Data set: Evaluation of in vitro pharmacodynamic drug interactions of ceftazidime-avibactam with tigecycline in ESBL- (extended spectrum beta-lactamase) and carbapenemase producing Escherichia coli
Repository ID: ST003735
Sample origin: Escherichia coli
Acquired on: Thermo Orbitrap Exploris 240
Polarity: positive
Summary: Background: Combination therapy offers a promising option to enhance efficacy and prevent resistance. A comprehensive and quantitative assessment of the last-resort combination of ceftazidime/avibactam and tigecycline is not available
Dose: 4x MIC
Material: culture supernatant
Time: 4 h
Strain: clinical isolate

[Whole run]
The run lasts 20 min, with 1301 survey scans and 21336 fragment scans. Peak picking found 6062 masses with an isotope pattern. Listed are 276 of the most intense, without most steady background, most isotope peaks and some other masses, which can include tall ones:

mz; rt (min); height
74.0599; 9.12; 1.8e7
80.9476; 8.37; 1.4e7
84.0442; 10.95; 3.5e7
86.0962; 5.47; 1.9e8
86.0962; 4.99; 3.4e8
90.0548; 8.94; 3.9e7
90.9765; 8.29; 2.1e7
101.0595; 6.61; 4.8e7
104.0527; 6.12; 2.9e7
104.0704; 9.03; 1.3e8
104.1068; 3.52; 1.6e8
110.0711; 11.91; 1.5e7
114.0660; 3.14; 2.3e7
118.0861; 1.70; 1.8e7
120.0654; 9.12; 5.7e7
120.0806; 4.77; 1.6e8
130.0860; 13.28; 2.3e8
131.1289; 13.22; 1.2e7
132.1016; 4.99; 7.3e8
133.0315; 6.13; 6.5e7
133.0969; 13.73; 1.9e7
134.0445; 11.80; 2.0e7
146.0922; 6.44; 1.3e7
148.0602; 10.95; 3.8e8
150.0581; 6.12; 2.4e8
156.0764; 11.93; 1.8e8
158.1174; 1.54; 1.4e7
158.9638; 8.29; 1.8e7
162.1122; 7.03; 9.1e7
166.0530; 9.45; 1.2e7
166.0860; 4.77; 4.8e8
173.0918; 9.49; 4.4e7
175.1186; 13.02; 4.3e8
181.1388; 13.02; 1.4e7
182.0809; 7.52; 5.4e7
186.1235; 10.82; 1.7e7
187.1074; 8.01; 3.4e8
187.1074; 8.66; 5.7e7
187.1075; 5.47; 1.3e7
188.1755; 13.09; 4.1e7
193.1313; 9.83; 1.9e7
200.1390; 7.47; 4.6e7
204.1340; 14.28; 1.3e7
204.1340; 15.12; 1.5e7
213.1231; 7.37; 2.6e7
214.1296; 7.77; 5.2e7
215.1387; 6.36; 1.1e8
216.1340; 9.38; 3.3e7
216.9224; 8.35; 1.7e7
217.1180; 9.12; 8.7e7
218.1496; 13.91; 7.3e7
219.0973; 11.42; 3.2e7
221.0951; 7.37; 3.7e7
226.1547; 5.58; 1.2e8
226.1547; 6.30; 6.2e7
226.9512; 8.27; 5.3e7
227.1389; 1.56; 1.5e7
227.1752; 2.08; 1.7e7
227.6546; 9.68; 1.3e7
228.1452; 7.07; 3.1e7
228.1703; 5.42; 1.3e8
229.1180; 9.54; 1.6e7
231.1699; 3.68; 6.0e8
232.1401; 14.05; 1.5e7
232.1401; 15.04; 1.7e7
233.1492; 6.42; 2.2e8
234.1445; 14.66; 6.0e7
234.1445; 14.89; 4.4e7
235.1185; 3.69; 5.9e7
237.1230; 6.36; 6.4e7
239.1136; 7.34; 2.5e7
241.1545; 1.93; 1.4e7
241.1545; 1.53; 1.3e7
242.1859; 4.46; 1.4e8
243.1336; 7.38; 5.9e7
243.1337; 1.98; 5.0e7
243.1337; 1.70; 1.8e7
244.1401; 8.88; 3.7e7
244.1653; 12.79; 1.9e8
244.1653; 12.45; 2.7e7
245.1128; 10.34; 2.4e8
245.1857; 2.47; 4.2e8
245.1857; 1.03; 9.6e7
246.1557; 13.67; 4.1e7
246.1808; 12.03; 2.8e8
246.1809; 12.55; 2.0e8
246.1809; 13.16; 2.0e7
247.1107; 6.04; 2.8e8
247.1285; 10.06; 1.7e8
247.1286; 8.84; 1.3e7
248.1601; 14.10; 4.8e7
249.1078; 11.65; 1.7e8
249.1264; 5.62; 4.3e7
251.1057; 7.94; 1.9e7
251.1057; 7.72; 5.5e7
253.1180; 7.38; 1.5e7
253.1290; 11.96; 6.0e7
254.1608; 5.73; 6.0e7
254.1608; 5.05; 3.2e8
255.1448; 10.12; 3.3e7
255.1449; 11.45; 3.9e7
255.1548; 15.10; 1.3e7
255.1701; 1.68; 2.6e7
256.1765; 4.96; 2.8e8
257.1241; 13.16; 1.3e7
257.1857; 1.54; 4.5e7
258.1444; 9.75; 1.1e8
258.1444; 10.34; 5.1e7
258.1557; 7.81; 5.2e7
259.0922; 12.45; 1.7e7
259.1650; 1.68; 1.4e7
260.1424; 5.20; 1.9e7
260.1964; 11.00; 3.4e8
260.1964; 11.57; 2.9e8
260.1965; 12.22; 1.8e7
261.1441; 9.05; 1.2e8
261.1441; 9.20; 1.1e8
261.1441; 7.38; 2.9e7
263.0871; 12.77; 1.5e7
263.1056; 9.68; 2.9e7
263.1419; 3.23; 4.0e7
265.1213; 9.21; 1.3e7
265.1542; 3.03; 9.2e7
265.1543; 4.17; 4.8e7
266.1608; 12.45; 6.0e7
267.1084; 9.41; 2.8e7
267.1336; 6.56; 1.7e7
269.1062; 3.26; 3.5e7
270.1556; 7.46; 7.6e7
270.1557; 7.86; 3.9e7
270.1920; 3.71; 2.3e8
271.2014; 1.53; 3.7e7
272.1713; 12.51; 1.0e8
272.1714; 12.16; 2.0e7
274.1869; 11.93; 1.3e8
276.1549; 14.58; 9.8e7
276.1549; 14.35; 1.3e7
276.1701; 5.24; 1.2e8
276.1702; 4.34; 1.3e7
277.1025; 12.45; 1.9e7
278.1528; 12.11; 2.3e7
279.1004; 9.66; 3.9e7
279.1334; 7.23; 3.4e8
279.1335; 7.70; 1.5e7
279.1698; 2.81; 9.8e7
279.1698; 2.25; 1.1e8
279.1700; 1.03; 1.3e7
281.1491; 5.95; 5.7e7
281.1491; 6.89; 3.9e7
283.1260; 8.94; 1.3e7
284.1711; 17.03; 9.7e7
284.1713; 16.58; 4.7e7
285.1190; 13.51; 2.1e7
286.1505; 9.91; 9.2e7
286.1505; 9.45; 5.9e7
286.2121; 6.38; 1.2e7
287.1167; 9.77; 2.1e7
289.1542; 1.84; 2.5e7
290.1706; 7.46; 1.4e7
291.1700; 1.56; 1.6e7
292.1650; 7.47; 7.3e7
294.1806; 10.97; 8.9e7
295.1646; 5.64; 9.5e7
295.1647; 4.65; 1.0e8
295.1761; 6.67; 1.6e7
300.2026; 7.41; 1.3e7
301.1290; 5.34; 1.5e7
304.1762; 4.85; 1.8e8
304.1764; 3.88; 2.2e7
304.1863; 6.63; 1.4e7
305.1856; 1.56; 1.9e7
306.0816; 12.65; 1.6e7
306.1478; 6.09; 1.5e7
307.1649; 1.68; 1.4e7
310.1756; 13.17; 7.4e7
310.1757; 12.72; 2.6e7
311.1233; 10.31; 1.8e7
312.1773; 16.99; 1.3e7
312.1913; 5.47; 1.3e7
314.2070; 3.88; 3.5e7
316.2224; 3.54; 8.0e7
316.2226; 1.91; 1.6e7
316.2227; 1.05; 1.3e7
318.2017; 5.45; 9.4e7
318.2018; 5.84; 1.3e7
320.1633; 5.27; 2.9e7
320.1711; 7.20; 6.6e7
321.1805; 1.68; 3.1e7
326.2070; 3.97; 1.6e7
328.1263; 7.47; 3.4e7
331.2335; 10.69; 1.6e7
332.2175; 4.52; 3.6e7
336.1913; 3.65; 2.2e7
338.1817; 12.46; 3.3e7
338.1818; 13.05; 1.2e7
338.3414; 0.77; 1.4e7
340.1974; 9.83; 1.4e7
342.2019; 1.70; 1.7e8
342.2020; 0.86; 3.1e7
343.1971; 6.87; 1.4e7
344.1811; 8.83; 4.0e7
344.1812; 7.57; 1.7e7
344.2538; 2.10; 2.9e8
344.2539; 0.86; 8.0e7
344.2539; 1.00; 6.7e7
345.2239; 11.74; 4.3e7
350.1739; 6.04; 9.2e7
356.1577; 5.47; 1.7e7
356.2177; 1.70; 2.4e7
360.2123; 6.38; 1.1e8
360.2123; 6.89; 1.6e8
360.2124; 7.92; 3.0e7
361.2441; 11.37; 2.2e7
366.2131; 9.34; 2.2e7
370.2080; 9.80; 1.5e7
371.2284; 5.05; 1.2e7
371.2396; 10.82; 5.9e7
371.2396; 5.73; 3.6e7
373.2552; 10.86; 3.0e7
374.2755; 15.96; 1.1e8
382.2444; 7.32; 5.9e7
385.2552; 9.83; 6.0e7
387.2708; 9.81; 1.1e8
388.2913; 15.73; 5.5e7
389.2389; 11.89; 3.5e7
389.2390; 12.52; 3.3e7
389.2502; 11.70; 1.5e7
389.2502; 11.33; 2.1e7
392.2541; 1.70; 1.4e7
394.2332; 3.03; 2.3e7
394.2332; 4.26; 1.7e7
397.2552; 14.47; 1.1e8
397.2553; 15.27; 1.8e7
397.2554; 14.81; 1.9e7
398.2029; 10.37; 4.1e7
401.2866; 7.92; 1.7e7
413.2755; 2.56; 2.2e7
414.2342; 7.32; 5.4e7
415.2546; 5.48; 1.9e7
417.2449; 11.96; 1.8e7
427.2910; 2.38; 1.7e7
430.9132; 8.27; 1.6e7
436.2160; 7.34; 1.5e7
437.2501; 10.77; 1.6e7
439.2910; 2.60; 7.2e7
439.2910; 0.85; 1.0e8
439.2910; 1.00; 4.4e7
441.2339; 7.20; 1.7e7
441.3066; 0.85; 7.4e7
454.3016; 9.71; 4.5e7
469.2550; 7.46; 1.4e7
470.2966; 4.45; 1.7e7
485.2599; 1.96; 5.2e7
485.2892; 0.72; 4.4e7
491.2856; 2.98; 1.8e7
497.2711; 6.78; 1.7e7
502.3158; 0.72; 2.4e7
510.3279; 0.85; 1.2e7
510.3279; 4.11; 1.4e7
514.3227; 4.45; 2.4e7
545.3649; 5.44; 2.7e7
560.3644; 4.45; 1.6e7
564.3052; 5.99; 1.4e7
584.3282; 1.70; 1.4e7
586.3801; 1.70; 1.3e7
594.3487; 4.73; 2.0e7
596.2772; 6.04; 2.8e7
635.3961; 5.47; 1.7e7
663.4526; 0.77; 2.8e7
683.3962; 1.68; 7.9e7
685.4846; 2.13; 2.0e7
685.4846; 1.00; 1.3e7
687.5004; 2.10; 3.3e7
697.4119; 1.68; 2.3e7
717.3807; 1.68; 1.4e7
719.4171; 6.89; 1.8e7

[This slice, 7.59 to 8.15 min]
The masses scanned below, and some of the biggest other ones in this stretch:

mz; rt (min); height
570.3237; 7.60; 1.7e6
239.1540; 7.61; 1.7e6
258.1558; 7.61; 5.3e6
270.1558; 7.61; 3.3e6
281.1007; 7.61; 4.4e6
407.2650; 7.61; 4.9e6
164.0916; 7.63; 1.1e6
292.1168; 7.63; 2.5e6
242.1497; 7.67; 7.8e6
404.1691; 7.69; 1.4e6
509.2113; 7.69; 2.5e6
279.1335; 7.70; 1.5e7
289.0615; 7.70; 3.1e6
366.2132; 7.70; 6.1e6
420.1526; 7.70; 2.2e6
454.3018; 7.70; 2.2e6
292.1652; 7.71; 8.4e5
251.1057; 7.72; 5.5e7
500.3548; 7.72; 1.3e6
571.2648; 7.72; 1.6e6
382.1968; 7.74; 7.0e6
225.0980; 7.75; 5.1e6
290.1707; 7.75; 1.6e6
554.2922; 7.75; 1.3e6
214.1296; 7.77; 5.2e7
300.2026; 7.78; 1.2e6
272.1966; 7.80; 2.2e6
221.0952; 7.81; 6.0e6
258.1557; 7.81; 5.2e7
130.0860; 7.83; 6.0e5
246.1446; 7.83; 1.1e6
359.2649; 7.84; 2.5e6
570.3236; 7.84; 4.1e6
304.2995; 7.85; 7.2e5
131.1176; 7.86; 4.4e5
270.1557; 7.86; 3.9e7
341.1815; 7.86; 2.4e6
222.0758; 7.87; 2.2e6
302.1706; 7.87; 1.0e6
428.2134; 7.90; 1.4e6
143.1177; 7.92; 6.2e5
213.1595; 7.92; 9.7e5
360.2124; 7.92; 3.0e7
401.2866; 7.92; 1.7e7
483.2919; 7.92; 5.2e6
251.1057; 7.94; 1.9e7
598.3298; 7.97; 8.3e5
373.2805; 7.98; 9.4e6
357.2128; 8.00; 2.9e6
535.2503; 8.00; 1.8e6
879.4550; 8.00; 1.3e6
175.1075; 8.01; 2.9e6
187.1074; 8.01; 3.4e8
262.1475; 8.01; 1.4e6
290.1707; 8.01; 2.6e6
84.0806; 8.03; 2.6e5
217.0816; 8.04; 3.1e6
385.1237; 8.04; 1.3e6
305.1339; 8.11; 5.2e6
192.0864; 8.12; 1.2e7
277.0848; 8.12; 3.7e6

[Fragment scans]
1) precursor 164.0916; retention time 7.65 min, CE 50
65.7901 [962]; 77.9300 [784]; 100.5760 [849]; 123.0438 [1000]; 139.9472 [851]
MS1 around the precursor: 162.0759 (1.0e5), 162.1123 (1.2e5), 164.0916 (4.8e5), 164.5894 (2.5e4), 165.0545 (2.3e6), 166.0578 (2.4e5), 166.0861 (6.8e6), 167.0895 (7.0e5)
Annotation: Tentative composition C6H14NO4+. Some main peaks are unassigned, so the spectrum may be mixed.

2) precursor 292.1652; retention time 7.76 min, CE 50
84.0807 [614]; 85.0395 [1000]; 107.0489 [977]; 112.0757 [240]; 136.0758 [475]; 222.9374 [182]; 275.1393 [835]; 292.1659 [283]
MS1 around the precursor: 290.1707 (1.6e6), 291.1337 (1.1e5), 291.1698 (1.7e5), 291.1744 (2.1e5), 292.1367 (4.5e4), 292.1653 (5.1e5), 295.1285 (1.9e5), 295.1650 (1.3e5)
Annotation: Likely formula C15H21N3O3 ([M+H]+, ion C15H22N3O3+). (p = 0.88).
Peaks:
292.1659 C15H22N3O3+ (precursor)
275.1393 C15H19N2O3+ (loss of NH3)
136.0758 C8H10NO+
112.0757 C6H10NO+
107.0489 C7H7O+
85.0395 C3H5N2O+
84.0807 C5H10N+

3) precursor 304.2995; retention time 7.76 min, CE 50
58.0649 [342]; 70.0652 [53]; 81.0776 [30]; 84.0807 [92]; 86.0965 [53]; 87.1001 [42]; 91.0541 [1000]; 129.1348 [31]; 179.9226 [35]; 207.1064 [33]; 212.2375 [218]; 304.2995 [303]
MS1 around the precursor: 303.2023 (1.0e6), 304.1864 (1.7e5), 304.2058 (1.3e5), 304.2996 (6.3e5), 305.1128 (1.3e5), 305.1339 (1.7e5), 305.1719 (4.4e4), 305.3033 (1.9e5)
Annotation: Composition C21H38N+; not identified further. (p = 1.00). Class: Benzene and substituted derivatives.
Peaks:
304.2995 C21H38N+ (precursor)
212.2375 C14H30N+ (loss of C7H8)
91.0541 C7H7+
86.0965 C5H12N+
84.0807 C5H10N+
70.0652 C4H8N+
58.0649 C3H8N+

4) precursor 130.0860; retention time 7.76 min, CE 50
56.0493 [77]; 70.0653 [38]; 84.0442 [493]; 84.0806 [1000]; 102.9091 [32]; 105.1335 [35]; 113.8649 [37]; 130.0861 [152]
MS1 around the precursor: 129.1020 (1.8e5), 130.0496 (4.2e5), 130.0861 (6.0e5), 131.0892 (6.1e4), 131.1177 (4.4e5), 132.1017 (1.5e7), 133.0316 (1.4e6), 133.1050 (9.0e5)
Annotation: Composition C6H12NO2+; not identified further. (p = 1.00).
Peaks:
130.0861 C6H12NO2+ (precursor)
84.0806 C5H10N+ (loss of CH2O2)
84.0442 C4H6NO+ (loss of C2H6O)
56.0493 C3H6N+ (loss of C3H6O2)

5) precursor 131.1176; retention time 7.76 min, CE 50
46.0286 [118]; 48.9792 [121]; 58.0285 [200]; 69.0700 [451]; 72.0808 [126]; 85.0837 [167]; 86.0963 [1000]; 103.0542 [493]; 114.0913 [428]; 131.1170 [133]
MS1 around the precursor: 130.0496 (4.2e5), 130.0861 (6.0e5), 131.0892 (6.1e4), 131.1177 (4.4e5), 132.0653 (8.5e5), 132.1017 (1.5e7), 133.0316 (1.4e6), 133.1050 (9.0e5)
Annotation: Likely formula C6H14N2O ([M+H]+, ion C6H15N2O+). (p = 0.97).
Peaks:
131.1170 C6H15N2O+ (precursor)
114.0913 C6H12NO+ (loss of NH3)
86.0963 C5H12N+ (loss of CH3NO)
72.0808 C4H10N+ (loss of C2H5NO)
69.0700 C5H9+ (loss of CH6N2O)
58.0285 C2H4NO+ (loss of C4H11N)
46.0286 CH4NO+ (loss of C5H11N)
Structure candidates for C6H14N2O [M+H]+, most likely first:
N-(5-aminopentyl)formamide, NCCCCCNC=O: 0.45
none of these: 0.55

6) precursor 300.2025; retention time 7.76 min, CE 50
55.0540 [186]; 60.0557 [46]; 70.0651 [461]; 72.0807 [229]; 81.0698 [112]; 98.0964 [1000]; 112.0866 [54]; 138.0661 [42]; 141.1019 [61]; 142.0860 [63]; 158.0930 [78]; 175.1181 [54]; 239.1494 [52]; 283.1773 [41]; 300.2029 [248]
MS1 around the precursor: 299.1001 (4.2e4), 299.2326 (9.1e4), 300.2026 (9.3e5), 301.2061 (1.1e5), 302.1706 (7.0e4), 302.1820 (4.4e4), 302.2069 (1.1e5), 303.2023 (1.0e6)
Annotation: Likely formula C13H25N5O3 ([M+H]+, ion C13H26N5O3+). (p = 0.85). Class: Carboxylic acids and derivatives.
Peaks:
300.2029 C13H26N5O3+ (precursor)
239.1494 C11H19N4O2+ (loss of C2H7NO)
175.1181 C6H15N4O2+
158.0930 C6H12N3O2+
142.0860 C7H12NO2+
141.1019 C7H13N2O+
138.0661 C6H8N3O+
112.0866 C5H10N3+
98.0964 C6H12N+
81.0698 C6H9+
72.0807 C4H10N+
70.0651 C4H8N+
55.0540 C4H7+

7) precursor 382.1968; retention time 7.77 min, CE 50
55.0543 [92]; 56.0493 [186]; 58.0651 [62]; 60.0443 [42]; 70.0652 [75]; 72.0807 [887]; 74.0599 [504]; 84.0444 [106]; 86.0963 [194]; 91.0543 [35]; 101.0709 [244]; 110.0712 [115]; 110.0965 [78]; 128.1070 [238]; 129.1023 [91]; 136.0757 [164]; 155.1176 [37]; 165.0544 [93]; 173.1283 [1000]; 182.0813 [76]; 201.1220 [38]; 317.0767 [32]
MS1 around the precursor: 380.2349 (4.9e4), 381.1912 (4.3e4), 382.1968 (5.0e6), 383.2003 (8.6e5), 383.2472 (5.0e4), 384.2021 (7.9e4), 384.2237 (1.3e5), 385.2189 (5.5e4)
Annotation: Likely formula C18H27N3O6 ([M+H]+, ion C18H28N3O6+). (p = 1.00). Class: Polypeptides.
Peaks:
182.0813 C9H12NO3+
173.1283 C8H17N2O2+
165.0544 C9H9O3+
136.0757 C8H10NO+
129.1023 C6H13N2O+
128.1070 C7H14NO+
110.0965 C7H12N+
110.0712 C5H8N3+
101.0709 C4H9N2O+
86.0963 C5H12N+
84.0444 C4H6NO+
74.0599 C3H8NO+
72.0807 C4H10N+
70.0652 C4H8N+
60.0443 C2H6NO+
58.0651 C3H8N+
56.0493 C3H6N+
55.0543 C4H7+
Structure candidates for C18H27N3O6 [M+H]+, most likely first:
Thr-Val-Tyr, CC(C)C(NC(=O)C(N)C(C)O)C(=O)NC(Cc1ccc(O)cc1)C(=O)O: 0.50
Val-Thr-Tyr, CC(C)C(N)C(=O)NC(C(=O)NC(Cc1ccc(O)cc1)C(=O)O)C(C)O: 0.04
none of these: 0.46

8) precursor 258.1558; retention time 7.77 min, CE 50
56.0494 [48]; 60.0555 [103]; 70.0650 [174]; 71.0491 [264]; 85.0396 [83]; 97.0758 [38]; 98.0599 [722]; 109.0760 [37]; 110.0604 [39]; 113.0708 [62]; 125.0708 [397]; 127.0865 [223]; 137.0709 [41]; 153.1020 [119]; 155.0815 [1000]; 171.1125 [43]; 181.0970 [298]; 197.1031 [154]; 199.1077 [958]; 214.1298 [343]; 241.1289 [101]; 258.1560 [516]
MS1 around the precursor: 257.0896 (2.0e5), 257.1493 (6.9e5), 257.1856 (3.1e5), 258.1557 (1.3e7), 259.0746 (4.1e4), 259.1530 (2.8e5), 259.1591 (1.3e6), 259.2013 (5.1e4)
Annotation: Likely formula C10H19N5O3 ([M+H]+, ion C10H20N5O3+). (p = 0.98).
Peaks:
258.1560 C10H20N5O3+ (precursor)
241.1289 C10H17N4O3+ (loss of NH3)
214.1298 C8H16N5O2+ (loss of C2H4O)
199.1077 C9H15N2O3+ (loss of CH5N3)
197.1031 C8H13N4O2+ (loss of C2H7NO)
181.0970 C9H13N2O2+ (loss of CH7N3O)
171.1125 C8H15N2O2+ (loss of C2H5N3O)
155.0815 C7H11N2O2+
153.1020 C8H13N2O+
137.0709 C7H9N2O+
127.0865 C6H11N2O+
125.0708 C6H9N2O+
113.0708 C5H9N2O+
98.0599 C5H8NO+
85.0396 C3H5N2O+
71.0491 C4H7O+
70.0650 C4H8N+
56.0494 C3H6N+
Structure candidates for C10H19N5O3 [M+H]+, most likely first:
CC(O)C1NC(=O)C(CCCNC(=N)N)NC1=O (in silico): 0.22
none of these: 0.78

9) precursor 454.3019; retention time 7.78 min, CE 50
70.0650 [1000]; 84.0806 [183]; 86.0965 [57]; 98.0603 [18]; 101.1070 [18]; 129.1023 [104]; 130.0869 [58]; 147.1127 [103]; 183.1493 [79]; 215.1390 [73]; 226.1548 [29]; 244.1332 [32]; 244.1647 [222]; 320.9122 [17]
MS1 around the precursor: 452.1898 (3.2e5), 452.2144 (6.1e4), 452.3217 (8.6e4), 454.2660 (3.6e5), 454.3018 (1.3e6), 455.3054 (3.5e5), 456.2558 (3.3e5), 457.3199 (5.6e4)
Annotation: Composition C22H40N5O5+; not identified further. (p = 1.00).
Peaks:
244.1647 C11H22N3O3+
215.1390 C10H19N2O3+
183.1493 C10H19N2O+
147.1127 C6H15N2O2+
130.0869 C6H12NO2+
129.1023 C6H13N2O+
86.0965 C5H12N+
84.0806 C5H10N+
70.0650 C4H8N+

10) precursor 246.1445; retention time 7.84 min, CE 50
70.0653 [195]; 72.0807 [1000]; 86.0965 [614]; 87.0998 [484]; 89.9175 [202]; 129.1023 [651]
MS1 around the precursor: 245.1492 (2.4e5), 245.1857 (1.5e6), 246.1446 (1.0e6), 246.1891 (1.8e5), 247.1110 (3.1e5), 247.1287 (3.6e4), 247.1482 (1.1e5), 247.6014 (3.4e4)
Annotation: Likely formula C10H19N3O4 ([M+H]+, ion C10H20N3O4+). (p = 0.98).
Peaks:
129.1023 C6H13N2O+
86.0965 C5H12N+
72.0807 C4H10N+
70.0653 C4H8N+

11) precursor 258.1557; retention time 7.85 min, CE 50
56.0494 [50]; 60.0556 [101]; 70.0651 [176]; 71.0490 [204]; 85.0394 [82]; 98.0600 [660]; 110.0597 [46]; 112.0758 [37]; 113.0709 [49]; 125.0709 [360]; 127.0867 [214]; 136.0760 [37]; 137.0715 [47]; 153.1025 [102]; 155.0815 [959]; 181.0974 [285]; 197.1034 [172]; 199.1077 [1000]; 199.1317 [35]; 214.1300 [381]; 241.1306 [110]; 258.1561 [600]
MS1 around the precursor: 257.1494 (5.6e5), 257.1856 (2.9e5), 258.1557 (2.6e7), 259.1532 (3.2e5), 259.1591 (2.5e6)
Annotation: Likely formula C10H19N5O3 ([M+H]+, ion C10H20N5O3+). (p = 0.98).
Peaks:
258.1561 C10H20N5O3+ (precursor)
214.1300 C8H16N5O2+ (loss of C2H4O)
199.1077 C9H15N2O3+ (loss of CH5N3)
197.1034 C8H13N4O2+ (loss of C2H7NO)
181.0974 C9H13N2O2+ (loss of CH7N3O)
155.0815 C7H11N2O2+
153.1025 C8H13N2O+
137.0715 C7H9N2O+
127.0867 C6H11N2O+
125.0709 C6H9N2O+
113.0709 C5H9N2O+
110.0597 C6H8NO+
98.0600 C5H8NO+
85.0394 C3H5N2O+
71.0490 C4H7O+
70.0651 C4H8N+
56.0494 C3H6N+
Structure candidates for C10H19N5O3 [M+H]+, most likely first:
CC(O)C1NC(=O)C(CCCNC(=N)N)NC1=O (in silico): 0.22
none of these: 0.78

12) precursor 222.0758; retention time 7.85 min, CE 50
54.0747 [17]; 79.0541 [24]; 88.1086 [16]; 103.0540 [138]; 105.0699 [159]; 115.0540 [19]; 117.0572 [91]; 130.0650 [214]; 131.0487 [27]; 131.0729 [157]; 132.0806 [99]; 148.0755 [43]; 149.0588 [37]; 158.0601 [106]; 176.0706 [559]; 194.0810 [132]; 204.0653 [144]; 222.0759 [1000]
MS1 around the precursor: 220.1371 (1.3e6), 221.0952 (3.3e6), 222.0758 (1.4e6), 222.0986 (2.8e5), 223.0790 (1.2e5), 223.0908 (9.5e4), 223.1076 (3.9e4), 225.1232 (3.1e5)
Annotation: Likely formula C11H11NO4 ([M+H]+, ion C11H12NO4+). (p = 0.99).
Peaks:
222.0759 C11H12NO4+ (precursor)
204.0653 C11H10NO3+ (loss of H2O)
194.0810 C10H12NO3+ (loss of CO)
176.0706 C10H10NO2+ (loss of CH2O2)
158.0601 C10H8NO+ (loss of CH2O2 + H2O)
149.0588 C9H9O2+ (loss of C2H3NO2)
148.0755 C9H10NO+ (loss of C2H2O3)
132.0806 C9H10N+ (loss of C2H2O4)
131.0729 C9H9N+•
131.0487 C9H7O+ (loss of C2H5NO3)
130.0650 C9H8N+ (loss of C2H4O4)
117.0572 C8H7N+•
105.0699 C8H9+
103.0540 C8H7+
79.0541 C6H7+

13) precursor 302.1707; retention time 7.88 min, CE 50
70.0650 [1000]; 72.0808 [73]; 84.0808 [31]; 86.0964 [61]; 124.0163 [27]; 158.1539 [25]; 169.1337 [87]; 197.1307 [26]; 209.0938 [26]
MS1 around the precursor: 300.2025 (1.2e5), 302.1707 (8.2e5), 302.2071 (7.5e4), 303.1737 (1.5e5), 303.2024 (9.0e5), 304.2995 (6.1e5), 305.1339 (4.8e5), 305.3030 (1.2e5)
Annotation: Likely formula C13H23N3O5 ([M+H]+, ion C13H24N3O5+). (p = 1.00).
Peaks:
169.1337 C9H17N2O+
86.0964 C5H12N+
72.0808 C4H10N+
70.0650 C4H8N+
Structure candidates for C13H23N3O5 [M+H]+, most likely first:
Pro-Val-Ser, CC(C)C(NC(=O)C1CCCN1)C(=O)NC(CO)C(=O)O: 0.45
none of these: 0.55

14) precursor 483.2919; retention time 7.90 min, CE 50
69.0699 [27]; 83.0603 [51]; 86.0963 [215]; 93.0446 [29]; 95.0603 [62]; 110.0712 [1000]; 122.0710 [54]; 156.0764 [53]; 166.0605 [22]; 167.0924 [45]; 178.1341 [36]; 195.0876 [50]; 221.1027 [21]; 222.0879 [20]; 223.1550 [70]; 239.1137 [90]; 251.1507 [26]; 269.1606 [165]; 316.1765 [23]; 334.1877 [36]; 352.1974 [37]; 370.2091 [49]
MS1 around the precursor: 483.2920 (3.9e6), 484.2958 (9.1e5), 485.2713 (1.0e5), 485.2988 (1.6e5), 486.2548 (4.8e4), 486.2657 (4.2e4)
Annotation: Likely formula C22H38N6O6 ([M+H]+, ion C22H39N6O6+). (p = 1.00).
Peaks:
269.1606 C12H21N4O3+
239.1137 C10H15N4O3+
223.1550 C11H19N4O+
195.0876 C8H11N4O2+
167.0924 C7H11N4O+
156.0764 C6H10N3O2+
122.0710 C6H8N3+
110.0712 C5H8N3+
95.0603 C5H7N2+
86.0963 C5H12N+
83.0603 C4H7N2+

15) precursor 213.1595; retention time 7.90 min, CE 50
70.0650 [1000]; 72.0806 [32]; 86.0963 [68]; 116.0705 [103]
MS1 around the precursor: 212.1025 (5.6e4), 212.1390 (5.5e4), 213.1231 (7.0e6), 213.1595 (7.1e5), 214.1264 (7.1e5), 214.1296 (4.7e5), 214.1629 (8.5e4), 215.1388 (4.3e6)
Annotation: Composition C11H21N2O2+; not identified further. (p = 0.99).
Peaks:
116.0705 C5H10NO2+ (loss of C6H11N)
86.0963 C5H12N+
70.0650 C4H8N+

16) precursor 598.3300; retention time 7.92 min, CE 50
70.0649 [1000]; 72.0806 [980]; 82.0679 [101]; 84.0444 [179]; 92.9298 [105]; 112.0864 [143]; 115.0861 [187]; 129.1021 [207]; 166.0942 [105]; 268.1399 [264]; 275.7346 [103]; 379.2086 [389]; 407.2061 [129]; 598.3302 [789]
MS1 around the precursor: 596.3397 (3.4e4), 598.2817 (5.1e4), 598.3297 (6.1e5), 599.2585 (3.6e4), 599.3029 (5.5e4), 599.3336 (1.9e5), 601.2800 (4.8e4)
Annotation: Likely formula C25H43N9O8 ([M+H]+, ion C25H44N9O8+). (p = 0.96).
Peaks:
598.3302 C25H44N9O8+ (precursor)
379.2086 C17H27N6O4+
268.1399 C11H18N5O3+
129.1021 C6H13N2O+
115.0861 C5H11N2O+
112.0864 C5H10N3+
84.0444 C4H6NO+
72.0806 C4H10N+
70.0649 C4H8N+
Structure candidates for C25H43N9O8 [M+H]+, most likely first:
CC(C)C(NC(=O)CNC(=O)C(CCCNC(=N)N)NC(=O)C1CCC(=O)N1)C(=O)NC(C(=O)NCC(=O)O)C(C)C (in silico): 0.22
none of these: 0.78

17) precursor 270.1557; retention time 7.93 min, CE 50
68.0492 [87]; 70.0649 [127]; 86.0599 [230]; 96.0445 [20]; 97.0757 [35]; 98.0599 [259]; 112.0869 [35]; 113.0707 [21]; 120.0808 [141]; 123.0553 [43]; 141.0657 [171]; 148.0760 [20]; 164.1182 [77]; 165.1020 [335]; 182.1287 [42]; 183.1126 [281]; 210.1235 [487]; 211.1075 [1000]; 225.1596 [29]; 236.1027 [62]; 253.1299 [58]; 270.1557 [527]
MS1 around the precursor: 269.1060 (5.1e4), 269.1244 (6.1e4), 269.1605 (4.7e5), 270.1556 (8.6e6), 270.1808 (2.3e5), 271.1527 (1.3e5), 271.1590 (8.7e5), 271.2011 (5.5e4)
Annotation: Likely formula C11H19N5O3 ([M+H]+, ion C11H20N5O3+). (p = 0.99).
Peaks:
270.1557 C11H20N5O3+ (precursor)
253.1299 C11H17N4O3+ (loss of NH3)
211.1075 C10H15N2O3+ (loss of CH5N3)
210.1235 C10H16N3O2+ (loss of CH4N2O)
183.1126 C9H15N2O2+ (loss of C2H5N3O)
182.1287 C9H16N3O+ (loss of C2H4N2O2)
165.1020 C9H13N2O+
164.1182 C9H14N3+
141.0657 C6H9N2O2+
123.0553 C6H7N2O+
120.0808 C8H10N+
98.0599 C5H8NO+
86.0599 C4H8NO+
70.0649 C4H8N+
68.0492 C4H6N+
Structure candidates for C11H19N5O3 [M+H]+, most likely first:
N=C(N)NCCCC1NC(=O)C2CC(O)CN2C1=O (in silico): 0.20
none of these: 0.80

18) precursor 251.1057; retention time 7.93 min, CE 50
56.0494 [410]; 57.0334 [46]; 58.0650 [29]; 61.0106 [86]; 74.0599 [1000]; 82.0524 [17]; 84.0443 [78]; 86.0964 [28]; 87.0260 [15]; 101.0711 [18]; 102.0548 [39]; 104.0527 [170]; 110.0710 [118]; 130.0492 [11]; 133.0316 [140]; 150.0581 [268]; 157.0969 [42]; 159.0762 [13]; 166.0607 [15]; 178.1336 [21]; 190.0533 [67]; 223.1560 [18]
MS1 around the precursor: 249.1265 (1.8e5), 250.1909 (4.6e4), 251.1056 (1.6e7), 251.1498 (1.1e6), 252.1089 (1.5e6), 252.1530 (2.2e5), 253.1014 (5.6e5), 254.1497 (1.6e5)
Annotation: Level 3: C9H18N2O4S | [M+H]+ | Thr-Met or isomer | CSCCC(NC(=O)C(N)C(C)O)C(=O)O.
Peaks:
190.0533 C7H12NO3S+ (loss of C2H7NO)
159.0762 C6H11N2O3+ (loss of C3H8OS)
157.0969 C7H13N2O2+ (loss of C2H6O2S)
150.0581 C5H12NO2S+
133.0316 C5H9O2S+
130.0492 C5H8NO3+
104.0527 C4H10NS+
102.0548 C4H8NO2+
101.0711 C4H9N2O+
86.0964 C5H12N+
84.0443 C4H6NO+
74.0599 C3H8NO+
61.0106 C2H5S+
58.0650 C3H8N+
57.0334 C3H5O+
56.0494 C3H6N+

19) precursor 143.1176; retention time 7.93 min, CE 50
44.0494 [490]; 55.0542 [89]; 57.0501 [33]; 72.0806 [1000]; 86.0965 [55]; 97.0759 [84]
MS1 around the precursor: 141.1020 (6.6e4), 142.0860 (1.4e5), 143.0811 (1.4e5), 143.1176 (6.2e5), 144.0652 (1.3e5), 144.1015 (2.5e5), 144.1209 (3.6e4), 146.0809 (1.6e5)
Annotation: Composition C7H15N2O+; not identified further. May be an in-source fragment. (p = 1.00).
Peaks:
97.0759 C5H9N2+ (loss of C2H6O)
86.0965 C5H12N+ (loss of C2H3NO)
72.0806 C4H10N+ (loss of C3H5NO)
55.0542 C4H7+ (loss of C3H8N2O)
44.0494 C2H6N+ (loss of C5H9NO)

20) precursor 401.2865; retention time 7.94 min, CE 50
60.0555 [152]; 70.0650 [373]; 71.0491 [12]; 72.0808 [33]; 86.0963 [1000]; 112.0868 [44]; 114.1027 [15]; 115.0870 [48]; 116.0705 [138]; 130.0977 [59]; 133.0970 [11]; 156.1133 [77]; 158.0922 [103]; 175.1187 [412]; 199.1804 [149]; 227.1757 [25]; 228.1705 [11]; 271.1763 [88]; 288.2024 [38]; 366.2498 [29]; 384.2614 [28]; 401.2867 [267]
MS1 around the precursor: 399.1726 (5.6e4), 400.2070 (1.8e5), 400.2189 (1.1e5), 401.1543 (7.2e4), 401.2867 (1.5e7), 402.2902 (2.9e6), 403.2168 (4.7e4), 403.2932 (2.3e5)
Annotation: [M+H]+ of C18H36N6O4: isoleucylleucylarginine, CCC(C)C(N)C(=O)NC(CC(C)C)C(=O)NC(CCCN=C(N)N)C(=O)O, or an isomer much like it. (p = 0.98).
Peaks:
401.2867 C18H37N6O4+ (precursor)
271.1763 C12H23N4O3+
199.1804 C11H23N2O+
175.1187 C6H15N4O2+
158.0922 C6H12N3O2+
156.1133 C7H14N3O+
130.0977 C5H12N3O+
116.0705 C5H10NO2+
115.0870 C5H11N2O+
112.0868 C5H10N3+
86.0963 C5H12N+
70.0650 C4H8N+

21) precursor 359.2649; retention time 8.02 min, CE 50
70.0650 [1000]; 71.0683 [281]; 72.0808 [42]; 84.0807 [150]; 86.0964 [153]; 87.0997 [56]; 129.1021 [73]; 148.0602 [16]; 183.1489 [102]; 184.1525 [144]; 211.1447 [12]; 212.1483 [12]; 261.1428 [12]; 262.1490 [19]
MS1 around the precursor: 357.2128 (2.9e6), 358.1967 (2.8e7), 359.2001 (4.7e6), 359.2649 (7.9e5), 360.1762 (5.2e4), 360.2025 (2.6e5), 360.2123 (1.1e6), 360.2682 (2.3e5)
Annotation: Likely formula C17H34N4O4 ([M+H]+, ion C17H35N4O4+). (p = 0.98).
Peaks:
183.1489 C10H19N2O+
129.1021 C6H13N2O+
86.0964 C5H12N+
84.0807 C5H10N+
72.0808 C4H10N+
70.0650 C4H8N+

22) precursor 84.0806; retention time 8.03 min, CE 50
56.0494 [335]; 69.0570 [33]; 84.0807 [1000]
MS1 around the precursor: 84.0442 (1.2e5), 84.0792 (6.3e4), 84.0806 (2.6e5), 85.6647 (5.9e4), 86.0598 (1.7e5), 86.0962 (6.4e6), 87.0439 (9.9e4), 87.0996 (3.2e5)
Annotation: Composition C5H10N+; not identified further. May be an in-source fragment. (p = 1.00).
Peaks:
84.0807 C5H10N+ (precursor)
56.0494 C3H6N+ (loss of C2H4)

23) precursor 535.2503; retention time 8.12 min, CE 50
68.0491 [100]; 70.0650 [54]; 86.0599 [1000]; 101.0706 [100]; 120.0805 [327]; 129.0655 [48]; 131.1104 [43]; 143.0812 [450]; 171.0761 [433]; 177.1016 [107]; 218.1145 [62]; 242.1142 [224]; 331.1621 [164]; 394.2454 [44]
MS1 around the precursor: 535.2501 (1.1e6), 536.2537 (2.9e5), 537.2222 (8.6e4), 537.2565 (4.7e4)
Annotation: Likely formula C24H34N6O8 ([M+H]+, ion C24H35N6O8+). (p = 0.96).
Peaks:
331.1621 C15H25NO7+•
177.1016 C10H13N2O+
171.0761 C7H11N2O3+
143.0812 C6H11N2O2+
129.0655 C5H9N2O2+
120.0805 C8H10N+
101.0706 C4H9N2O+
86.0599 C4H8NO+
70.0650 C4H8N+
68.0491 C4H6N+
Structure candidates for C24H34N6O8 [M+H]+, most likely first:
CC(NC(=O)C(C)NC(=O)CNC(=O)C1CC(O)CN1C(=O)C(Cc1ccccc1)NC(=O)CN)C(=O)O (in silico): 0.19
none of these: 0.81

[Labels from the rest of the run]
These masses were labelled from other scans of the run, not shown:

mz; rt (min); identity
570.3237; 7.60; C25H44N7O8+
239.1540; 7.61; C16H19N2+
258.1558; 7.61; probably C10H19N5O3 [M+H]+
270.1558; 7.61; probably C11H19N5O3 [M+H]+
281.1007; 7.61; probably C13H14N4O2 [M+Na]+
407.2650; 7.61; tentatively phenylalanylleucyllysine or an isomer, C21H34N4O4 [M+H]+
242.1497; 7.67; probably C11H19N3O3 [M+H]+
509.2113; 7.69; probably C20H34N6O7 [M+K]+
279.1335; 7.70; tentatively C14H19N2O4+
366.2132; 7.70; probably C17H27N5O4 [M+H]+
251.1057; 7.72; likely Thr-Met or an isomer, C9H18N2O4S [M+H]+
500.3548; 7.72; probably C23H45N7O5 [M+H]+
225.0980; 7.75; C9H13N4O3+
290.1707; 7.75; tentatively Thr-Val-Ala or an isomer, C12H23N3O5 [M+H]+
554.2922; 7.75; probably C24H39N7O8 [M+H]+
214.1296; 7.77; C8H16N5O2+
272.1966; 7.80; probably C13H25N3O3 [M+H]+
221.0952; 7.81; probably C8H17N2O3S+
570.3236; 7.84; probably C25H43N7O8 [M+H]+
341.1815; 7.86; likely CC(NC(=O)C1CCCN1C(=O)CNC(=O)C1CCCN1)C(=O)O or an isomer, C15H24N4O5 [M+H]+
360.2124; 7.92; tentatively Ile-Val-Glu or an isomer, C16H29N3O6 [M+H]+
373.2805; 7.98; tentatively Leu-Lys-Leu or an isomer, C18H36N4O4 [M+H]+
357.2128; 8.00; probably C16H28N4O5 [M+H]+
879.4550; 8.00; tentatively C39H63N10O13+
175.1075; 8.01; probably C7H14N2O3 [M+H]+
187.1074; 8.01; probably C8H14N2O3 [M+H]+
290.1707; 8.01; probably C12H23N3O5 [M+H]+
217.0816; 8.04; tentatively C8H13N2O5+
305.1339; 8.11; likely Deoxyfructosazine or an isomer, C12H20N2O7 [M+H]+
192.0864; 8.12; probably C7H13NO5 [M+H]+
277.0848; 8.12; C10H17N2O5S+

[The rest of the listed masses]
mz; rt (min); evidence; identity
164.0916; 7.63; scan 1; tentatively C6H14NO4+ (the spectrum may be mixed)
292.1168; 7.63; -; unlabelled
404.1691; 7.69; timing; probably [M+K]+ of the molecule that gives 366.2132 (C17H27N5O4)
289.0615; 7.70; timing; probably [M+K]+ of the molecule that gives 251.1057 (likely Thr-Met or an isomer)
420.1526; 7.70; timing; probably [M+K]+ of the molecule that gives 382.1968 (C18H27N3O6)
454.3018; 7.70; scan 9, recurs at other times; C22H40N5O5+ (perhaps background, or a peak's tail)
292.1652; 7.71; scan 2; probably C15H21N3O3 [M+H]+
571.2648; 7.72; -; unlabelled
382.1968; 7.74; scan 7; probably C18H27N3O6 [M+H]+
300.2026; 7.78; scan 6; probably C13H25N5O3 [M+H]+
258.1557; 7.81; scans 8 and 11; probably C10H19N5O3 [M+H]+
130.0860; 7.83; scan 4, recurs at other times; C6H12NO2+ (perhaps background, or a peak's tail)
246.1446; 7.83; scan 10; probably C10H19N3O4 [M+H]+
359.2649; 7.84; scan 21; probably C17H34N4O4 [M+H]+
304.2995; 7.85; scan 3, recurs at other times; C21H38N+ (perhaps background, or a peak's tail)
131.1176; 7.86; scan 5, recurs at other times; probably C6H14N2O [M+H]+ (perhaps background, or a peak's tail)
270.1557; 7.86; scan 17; probably C11H19N5O3 [M+H]+
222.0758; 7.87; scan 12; probably C11H11NO4 [M+H]+
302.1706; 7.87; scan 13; probably C13H23N3O5 [M+H]+
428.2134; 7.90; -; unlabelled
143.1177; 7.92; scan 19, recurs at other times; C7H15N2O+ (perhaps background, or a peak's tail)
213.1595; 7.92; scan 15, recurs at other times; C11H21N2O2+ (perhaps background, or a peak's tail)
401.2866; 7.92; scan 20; isoleucylleucylarginine or an isomer, C18H36N6O4 [M+H]+
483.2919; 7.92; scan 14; probably C22H38N6O6 [M+H]+
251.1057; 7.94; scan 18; tentatively Thr-Met or an isomer, C9H18N2O4S [M+H]+
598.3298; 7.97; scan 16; probably C25H43N9O8 [M+H]+
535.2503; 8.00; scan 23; probably C24H34N6O8 [M+H]+
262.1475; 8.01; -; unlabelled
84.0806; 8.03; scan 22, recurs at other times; C5H10N+ (perhaps background, or a peak's tail)
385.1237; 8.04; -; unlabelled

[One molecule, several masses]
- At 7.70 min, 2 masses probably come from one molecule, C17H27N5O4: 366.2132 [M+H]+ and 404.1691 [M+K]+.
- At 7.72 min, 2 masses probably come from one molecule, likely Thr-Met or an isomer (C9H18N2O4S): 251.1057 [M+H]+ and 289.0615 [M+K]+.
- At 7.74 min, 2 masses probably come from one molecule, C18H27N3O6: 382.1968 [M+H]+ and 420.1526 [M+K]+.